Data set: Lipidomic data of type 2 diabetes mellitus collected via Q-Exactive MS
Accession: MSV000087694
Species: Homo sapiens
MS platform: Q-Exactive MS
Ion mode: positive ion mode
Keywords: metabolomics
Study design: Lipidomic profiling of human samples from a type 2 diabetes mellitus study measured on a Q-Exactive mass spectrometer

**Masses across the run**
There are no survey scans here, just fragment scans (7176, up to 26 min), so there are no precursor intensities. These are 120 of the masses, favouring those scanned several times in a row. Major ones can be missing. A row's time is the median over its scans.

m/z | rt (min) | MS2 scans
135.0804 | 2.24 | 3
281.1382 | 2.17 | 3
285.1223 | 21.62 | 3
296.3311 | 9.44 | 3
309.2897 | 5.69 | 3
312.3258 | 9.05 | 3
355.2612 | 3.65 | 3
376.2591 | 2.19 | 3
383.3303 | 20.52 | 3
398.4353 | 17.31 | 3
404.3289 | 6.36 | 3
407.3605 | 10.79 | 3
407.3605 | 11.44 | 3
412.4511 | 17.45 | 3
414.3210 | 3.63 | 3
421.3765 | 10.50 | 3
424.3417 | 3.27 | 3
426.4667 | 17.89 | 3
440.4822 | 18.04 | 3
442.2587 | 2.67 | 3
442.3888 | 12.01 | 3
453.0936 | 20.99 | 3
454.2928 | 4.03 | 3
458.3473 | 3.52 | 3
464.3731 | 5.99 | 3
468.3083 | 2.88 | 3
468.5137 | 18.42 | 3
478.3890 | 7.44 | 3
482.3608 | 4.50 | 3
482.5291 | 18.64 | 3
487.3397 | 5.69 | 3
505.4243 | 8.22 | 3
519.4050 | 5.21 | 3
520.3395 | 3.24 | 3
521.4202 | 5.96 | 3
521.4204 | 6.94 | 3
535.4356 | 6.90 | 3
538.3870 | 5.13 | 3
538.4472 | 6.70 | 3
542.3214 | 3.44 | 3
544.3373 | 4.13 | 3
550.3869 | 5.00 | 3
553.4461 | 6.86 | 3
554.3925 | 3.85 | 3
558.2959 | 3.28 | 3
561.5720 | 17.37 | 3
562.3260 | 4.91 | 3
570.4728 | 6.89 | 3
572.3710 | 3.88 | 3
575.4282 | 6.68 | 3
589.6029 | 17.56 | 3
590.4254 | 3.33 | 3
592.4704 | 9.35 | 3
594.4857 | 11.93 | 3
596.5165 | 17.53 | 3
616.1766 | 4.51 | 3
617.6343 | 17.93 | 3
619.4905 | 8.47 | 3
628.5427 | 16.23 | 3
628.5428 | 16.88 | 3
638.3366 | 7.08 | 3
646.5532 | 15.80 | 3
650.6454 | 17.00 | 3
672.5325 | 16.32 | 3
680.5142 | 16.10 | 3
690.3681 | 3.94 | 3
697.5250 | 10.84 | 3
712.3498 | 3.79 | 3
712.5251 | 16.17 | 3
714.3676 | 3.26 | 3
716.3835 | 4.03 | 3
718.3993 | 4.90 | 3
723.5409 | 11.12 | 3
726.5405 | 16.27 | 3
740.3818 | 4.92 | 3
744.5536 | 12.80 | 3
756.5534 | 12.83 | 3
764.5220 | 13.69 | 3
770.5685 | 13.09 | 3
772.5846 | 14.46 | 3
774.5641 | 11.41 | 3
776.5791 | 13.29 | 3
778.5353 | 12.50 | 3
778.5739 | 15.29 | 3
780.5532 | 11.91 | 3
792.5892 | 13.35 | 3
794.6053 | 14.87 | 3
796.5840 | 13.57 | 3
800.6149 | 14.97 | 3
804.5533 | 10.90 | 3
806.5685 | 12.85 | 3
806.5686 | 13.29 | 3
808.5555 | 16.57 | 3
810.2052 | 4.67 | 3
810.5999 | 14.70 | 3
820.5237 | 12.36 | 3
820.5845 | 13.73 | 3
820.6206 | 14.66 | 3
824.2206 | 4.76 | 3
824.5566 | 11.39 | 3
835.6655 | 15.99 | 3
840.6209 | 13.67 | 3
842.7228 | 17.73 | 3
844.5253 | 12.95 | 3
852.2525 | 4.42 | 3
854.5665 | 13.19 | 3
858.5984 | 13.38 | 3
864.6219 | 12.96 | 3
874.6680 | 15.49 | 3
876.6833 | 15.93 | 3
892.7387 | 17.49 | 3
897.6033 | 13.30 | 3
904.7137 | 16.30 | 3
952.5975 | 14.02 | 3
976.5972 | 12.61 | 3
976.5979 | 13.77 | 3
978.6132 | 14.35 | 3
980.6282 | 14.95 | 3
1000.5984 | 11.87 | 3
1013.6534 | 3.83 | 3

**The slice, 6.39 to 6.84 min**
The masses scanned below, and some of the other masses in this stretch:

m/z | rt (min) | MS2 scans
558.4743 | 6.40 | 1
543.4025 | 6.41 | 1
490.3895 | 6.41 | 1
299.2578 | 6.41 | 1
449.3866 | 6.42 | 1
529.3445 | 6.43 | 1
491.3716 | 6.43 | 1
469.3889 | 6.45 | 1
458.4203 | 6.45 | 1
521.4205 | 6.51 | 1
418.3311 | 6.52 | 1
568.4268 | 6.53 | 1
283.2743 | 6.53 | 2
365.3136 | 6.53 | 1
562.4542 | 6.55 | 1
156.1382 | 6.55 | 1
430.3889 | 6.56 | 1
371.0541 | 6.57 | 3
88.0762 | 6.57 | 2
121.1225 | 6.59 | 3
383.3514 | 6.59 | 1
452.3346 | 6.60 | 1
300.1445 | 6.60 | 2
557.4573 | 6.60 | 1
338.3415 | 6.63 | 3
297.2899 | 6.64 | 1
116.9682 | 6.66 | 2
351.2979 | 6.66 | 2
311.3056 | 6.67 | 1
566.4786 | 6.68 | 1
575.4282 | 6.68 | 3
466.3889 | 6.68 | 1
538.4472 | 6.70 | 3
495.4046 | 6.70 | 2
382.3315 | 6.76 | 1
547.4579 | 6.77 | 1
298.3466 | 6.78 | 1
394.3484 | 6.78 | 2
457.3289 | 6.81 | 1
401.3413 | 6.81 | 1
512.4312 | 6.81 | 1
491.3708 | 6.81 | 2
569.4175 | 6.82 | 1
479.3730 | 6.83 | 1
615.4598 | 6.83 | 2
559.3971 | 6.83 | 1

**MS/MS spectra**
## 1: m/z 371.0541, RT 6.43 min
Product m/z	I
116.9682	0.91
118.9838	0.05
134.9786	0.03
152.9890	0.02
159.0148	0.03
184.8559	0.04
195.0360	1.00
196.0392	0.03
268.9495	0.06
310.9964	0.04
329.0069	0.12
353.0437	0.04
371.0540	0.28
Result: Reads as metal adduct ion. Estimated probability 0.78.

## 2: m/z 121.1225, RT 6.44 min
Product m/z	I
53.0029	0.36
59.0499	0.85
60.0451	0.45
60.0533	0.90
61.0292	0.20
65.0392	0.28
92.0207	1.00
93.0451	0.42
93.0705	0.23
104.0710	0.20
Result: Unknown.

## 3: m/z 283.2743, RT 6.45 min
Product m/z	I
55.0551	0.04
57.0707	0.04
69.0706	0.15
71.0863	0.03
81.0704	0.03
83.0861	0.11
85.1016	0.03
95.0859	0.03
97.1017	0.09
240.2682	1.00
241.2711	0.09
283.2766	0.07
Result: Likely formula C17H34N2O ([M+H]+, ion C17H35N2O+).

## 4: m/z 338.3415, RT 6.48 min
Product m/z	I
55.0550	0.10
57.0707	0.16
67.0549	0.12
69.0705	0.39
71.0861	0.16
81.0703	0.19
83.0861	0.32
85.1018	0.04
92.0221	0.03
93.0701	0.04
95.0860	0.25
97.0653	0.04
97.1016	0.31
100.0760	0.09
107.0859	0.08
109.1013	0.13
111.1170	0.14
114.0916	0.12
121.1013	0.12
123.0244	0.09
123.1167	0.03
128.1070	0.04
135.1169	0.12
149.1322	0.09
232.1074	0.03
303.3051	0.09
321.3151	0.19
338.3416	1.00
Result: Likely formula C22H43NO ([M+H]+, ion C22H44NO+). Estimated probability 0.92. Class: Fatty Acyls.
Peak formulas, by exact mass: m/z 55.0550 C4H7+; m/z 57.0707 C4H9+; m/z 67.0549 C5H7+; m/z 69.0705 C5H9+; m/z 71.0861 C5H11+; m/z 81.0703 C6H9+; m/z 83.0861 C6H11+; m/z 85.1018 C6H13+; m/z 93.0701 C7H9+; m/z 95.0860 C7H11+; m/z 97.0653 C6H9O+; m/z 97.1016 C7H13+; m/z 100.0760 C5H10NO+; m/z 107.0859 C8H11+; m/z 109.1013 C8H13+; m/z 111.1170 C8H15+; m/z 114.0916 C6H12NO+; m/z 121.1013 C9H13+; m/z 123.1167 C9H15+; m/z 128.1070 C7H14NO+; m/z 135.1169 C10H15+; m/z 149.1322 C11H17+; m/z 303.3051 C22H39+ loss of H2O + NH3; m/z 338.3416 C22H44NO+ (precursor)

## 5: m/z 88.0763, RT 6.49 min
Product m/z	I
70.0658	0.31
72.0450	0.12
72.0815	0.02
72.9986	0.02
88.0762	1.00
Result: Likely formula C4H9NO ([M+H]+, ion C4H10NO+). Estimated probability 0.83.
Peak formulas, by exact mass: m/z 70.0658 C4H8N+ loss of H2O; m/z 72.0450 C3H6NO+ loss of CH4; m/z 88.0762 C4H10NO+ (precursor)

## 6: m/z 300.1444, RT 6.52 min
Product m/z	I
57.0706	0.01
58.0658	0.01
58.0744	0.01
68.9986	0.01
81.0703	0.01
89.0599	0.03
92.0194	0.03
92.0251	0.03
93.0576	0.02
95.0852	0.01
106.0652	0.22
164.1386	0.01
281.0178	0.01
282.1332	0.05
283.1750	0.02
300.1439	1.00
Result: Ranked ion formulas (unconfirmed): C14H22NO6+ 0.58. The first would be C14H21NO6 as [M+H]+. If C14H22NO6+: fragment formulas: 106.0652 C7H8N+, 95.0852 C7H11+, 89.0599 C4H9O2+, 81.0703 C6H9+, 58.0658 C3H8N+, 57.0706 C4H9+.

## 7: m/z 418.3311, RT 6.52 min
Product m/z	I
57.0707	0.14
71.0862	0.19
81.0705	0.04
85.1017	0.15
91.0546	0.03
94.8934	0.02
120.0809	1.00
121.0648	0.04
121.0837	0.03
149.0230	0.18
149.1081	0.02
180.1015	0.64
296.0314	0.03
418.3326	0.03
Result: Likely formula C26H43NO3 ([M+H]+, ion C26H44NO3+). Estimated probability 0.98. Class: Carboxylic acids and derivatives.
Peak formulas, by exact mass: m/z 57.0707 C4H9+; m/z 71.0862 C5H11+; m/z 81.0705 C6H9+; m/z 85.1017 C6H13+; m/z 120.0809 C8H10N+; m/z 121.0648 C8H9O+; m/z 149.0230 C8H5O3+; m/z 180.1015 C10H14NO2+; m/z 418.3326 C26H44NO3+ (precursor)
Chance of each structure for C26H43NO3 [M+H]+: methyl (2S)-2-(hexadecanoylamino)-3-phenylpropanoate, CCCCCCCCCCCCCCCC(=O)NC(Cc1ccccc1)C(=O)OC (in silico), p=0.24; something else, p=0.76

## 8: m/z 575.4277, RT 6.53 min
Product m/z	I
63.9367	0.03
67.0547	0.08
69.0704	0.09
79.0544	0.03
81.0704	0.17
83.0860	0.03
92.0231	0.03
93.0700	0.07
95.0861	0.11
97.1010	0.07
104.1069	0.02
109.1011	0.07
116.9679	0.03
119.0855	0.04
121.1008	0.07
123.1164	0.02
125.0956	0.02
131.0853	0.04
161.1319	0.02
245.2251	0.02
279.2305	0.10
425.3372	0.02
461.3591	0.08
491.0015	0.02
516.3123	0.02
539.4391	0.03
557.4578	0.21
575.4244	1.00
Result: Low-mass fragments fit 119.0855 C9H11+, 109.1011 C8H13+, 104.1069 C5H14NO+, 97.1010 C7H13+, 95.0861 C7H11+, 93.0700 C7H9+, 83.0860 C6H11+, 81.0704 C6H9+, 79.0544 C6H7+, 69.0704 C5H9+, 67.0547 C5H7+.

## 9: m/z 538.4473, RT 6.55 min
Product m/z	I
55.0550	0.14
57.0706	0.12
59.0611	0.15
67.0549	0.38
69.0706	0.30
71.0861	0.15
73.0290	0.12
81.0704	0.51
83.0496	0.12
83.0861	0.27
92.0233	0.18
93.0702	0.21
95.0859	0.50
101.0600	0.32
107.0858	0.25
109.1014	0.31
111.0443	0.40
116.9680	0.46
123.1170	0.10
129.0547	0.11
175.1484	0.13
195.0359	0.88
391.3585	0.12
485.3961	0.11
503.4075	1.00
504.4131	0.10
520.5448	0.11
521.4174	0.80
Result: Low-mass fragments fit 129.0547 C6H9O3+, 123.1170 C9H15+, 111.0443 C6H7O2+, 109.1014 C8H13+, 107.0858 C8H11+, 101.0600 C5H9O2+, 95.0859 C7H11+, 93.0702 C7H9+, 83.0861 C6H11+, 83.0496 C5H7O+, 81.0704 C6H9+, 73.0290 C3H5O2+, 71.0861 C5H11+, 69.0706 C5H9+.

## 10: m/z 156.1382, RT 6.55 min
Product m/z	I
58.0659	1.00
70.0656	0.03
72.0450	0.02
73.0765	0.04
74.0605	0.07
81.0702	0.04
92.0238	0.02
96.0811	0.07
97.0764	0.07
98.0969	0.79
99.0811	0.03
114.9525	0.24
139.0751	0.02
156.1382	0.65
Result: [M+H]+ of C9H17NO; best candidate, uncertain: Triacetonamine, CC1(C)CC(=O)CC(C)(C)N1. Estimated probability 0.66.
Peak formulas, by exact mass: m/z 58.0659 C3H8N+ loss of C6H10O; m/z 74.0605 C3H8NO+ loss of C6H10; m/z 96.0811 C6H10N+ loss of C3H8O; m/z 98.0969 C6H12N+ loss of C3H6O; m/z 156.1382 C9H18NO+ (precursor)
Chance of each structure for C9H17NO [M+H]+: Triacetonamine, CC1(C)CC(=O)CC(C)(C)N1, p=0.66; something else, p=0.34

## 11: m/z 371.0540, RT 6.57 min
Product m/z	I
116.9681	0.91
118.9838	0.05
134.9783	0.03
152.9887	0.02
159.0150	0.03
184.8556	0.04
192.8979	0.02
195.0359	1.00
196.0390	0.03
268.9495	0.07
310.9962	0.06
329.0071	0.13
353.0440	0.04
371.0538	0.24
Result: Reads as metal adduct ion. Estimated probability 0.78.

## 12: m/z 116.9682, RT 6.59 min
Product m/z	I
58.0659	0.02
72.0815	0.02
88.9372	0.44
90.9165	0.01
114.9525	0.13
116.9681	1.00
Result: Reads as inorganic or metal-containing ion. Estimated probability 0.80.

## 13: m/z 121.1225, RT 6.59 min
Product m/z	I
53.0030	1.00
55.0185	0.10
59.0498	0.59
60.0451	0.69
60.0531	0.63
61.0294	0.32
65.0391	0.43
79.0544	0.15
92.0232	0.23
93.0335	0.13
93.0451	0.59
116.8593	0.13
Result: Unassigned.

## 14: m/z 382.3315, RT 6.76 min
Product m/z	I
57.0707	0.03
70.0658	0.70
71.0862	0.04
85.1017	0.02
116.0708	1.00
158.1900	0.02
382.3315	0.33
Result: Likely formula C23H43NO3 ([M+H]+, ion C23H44NO3+). Estimated probability 0.94. Class: Carboxylic acids and derivatives.
Peak formulas, by exact mass: m/z 70.0658 C4H8N+; m/z 116.0708 C5H10NO2+; m/z 382.3315 C23H44NO3+ (precursor)
Chance of each structure for C23H43NO3 [M+H]+: N-Stearoyl proline, CCCCCCCCCCCCCCCCCC(=O)N1CCCC1C(=O)O, p=0.43; something else, p=0.57

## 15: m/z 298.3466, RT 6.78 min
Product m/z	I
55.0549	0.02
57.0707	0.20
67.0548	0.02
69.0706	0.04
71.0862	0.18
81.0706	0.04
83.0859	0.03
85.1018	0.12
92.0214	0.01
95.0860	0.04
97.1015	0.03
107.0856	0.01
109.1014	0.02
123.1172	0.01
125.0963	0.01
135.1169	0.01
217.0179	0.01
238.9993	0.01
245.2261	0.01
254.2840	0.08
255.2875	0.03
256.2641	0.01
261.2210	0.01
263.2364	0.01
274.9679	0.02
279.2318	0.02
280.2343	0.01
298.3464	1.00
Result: Composition C20H44N+; not identified further. Estimated probability 0.96.
Peak formulas, by exact mass: m/z 55.0549 C4H7+; m/z 57.0707 C4H9+; m/z 69.0706 C5H9+; m/z 71.0862 C5H11+; m/z 83.0859 C6H11+; m/z 85.1018 C6H13+; m/z 97.1015 C7H13+; m/z 254.2840 C17H36N+ loss of C3H8; m/z 298.3464 C20H44N+ (precursor)

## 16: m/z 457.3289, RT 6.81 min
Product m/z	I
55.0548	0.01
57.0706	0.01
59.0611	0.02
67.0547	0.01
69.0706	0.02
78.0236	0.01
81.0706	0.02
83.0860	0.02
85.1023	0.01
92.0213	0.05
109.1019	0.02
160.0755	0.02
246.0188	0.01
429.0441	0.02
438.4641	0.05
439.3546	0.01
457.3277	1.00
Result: Composition C27H46NaO4+; not identified further. This ion alone may not settle the call.

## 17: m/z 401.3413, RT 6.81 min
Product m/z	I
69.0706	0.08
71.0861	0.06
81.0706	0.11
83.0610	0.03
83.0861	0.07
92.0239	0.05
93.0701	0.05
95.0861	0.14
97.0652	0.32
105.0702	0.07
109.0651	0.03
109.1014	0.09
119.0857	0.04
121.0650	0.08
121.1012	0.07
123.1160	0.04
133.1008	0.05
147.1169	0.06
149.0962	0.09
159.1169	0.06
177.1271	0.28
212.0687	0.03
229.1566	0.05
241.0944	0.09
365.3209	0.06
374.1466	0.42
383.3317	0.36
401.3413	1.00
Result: Likely formula C27H44O2 ([M+H]+, ion C27H45O2+). Estimated probability 0.89.
Peak formulas, by exact mass: m/z 69.0706 C5H9+; m/z 71.0861 C5H11+; m/z 81.0706 C6H9+; m/z 83.0861 C6H11+; m/z 93.0701 C7H9+; m/z 95.0861 C7H11+; m/z 97.0652 C6H9O+; m/z 105.0702 C8H9+; m/z 109.0651 C7H9O+; m/z 109.1014 C8H13+; m/z 119.0857 C9H11+; m/z 121.0650 C8H9O+; m/z 121.1012 C9H13+; m/z 133.1008 C10H13+; m/z 147.1169 C11H15+; m/z 149.0962 C10H13O+; m/z 159.1169 C12H15+; m/z 177.1271 C12H17O+; m/z 365.3209 C27H41+ loss of 2 H2O; m/z 383.3317 C27H43O+ loss of H2O; m/z 401.3413 C27H45O2+ (precursor)
Chance of each structure for C27H44O2 [M+H]+: 7-alpha-hydroxy-4-cholesten-3-one, CC(C)CCCC(C)C1CCC2C3C(O)CC4=CC(=O)CCC4(C)C3CCC12C, p=0.24; CC(C)CCCC(C)C1CCC2C3CCC4=CC(=O)CC(O)C4(C)C3CCC12C, p=0.05; cholesta-5,7-dien-3beta,4beta-diol, CC(C)CCCC(C)C1CCC2C3=CC=C4C(O)C(O)CCC4(C)C3CCC21C, p=0.05; CC(C)CCCC(C)C1CCC2C3CCC4(O)C=CC(=O)CC4(C)C3CCC12C, p=0.04; something else, p=0.62

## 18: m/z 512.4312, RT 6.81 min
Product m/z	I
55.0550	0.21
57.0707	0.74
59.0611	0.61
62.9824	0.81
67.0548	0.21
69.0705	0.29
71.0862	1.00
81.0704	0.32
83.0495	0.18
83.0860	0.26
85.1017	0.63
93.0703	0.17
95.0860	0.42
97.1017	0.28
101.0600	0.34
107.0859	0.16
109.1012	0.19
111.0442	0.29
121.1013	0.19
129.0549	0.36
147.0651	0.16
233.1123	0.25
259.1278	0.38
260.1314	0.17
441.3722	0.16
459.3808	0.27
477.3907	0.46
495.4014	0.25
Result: Low-mass fragments fit 129.0549 C6H9O3+, 121.1013 C9H13+, 111.0442 C6H7O2+, 109.1012 C8H13+, 107.0859 C8H11+, 101.0600 C5H9O2+, 97.1017 C7H13+, 95.0860 C7H11+, 93.0703 C7H9+, 85.1017 C6H13+, 83.0860 C6H11+, 83.0495 C5H7O+, 81.0704 C6H9+, 71.0862 C5H11+, 69.0705 C5H9+, 67.0548 C5H7+.

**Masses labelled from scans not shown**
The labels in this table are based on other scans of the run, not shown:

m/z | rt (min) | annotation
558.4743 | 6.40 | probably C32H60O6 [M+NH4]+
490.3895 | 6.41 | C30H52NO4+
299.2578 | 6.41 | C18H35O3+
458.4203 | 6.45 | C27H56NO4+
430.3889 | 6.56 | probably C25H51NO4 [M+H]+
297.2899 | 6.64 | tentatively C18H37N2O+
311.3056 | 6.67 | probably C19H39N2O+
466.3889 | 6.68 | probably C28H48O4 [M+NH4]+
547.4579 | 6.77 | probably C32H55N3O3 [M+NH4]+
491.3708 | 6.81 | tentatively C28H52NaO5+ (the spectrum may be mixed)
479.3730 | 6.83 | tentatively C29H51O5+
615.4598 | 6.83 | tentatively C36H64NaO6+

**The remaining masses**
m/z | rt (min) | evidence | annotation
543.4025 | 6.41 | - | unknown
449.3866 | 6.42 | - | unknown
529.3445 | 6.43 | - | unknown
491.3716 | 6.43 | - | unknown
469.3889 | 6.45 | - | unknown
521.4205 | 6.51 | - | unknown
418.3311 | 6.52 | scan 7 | probably C26H43NO3 [M+H]+
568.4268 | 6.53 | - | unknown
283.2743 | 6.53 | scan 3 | probably C17H34N2O [M+H]+
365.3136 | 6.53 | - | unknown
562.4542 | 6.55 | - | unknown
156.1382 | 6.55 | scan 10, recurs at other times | tentatively Triacetonamine, C9H17NO [M+H]+, usually a lab contaminant (perhaps background, or a peak's tail)
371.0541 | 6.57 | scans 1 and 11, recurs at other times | probably a metal adduct ion (perhaps background, or a peak's tail)
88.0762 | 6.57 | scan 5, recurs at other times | probably C4H9NO [M+H]+ (perhaps background, or a peak's tail)
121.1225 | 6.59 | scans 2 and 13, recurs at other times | unknown (perhaps background, or a peak's tail)
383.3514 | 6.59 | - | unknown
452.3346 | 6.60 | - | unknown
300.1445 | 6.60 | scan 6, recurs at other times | unknown (perhaps background, or a peak's tail)
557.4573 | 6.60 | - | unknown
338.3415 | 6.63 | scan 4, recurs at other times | probably C22H43NO [M+H]+ (perhaps background, or a peak's tail)
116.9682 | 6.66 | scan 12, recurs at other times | probably an inorganic or metal-containing ion (perhaps background, or a peak's tail)
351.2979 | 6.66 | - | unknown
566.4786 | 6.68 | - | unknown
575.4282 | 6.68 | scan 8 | unknown
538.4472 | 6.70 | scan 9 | unknown
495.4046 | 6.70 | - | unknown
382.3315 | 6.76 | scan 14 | probably C23H43NO3 [M+H]+
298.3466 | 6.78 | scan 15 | C20H44N+
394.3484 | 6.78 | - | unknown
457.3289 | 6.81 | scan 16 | probably C27H46NaO4+
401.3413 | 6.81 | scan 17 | probably C27H44O2 [M+H]+
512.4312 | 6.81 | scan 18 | unknown
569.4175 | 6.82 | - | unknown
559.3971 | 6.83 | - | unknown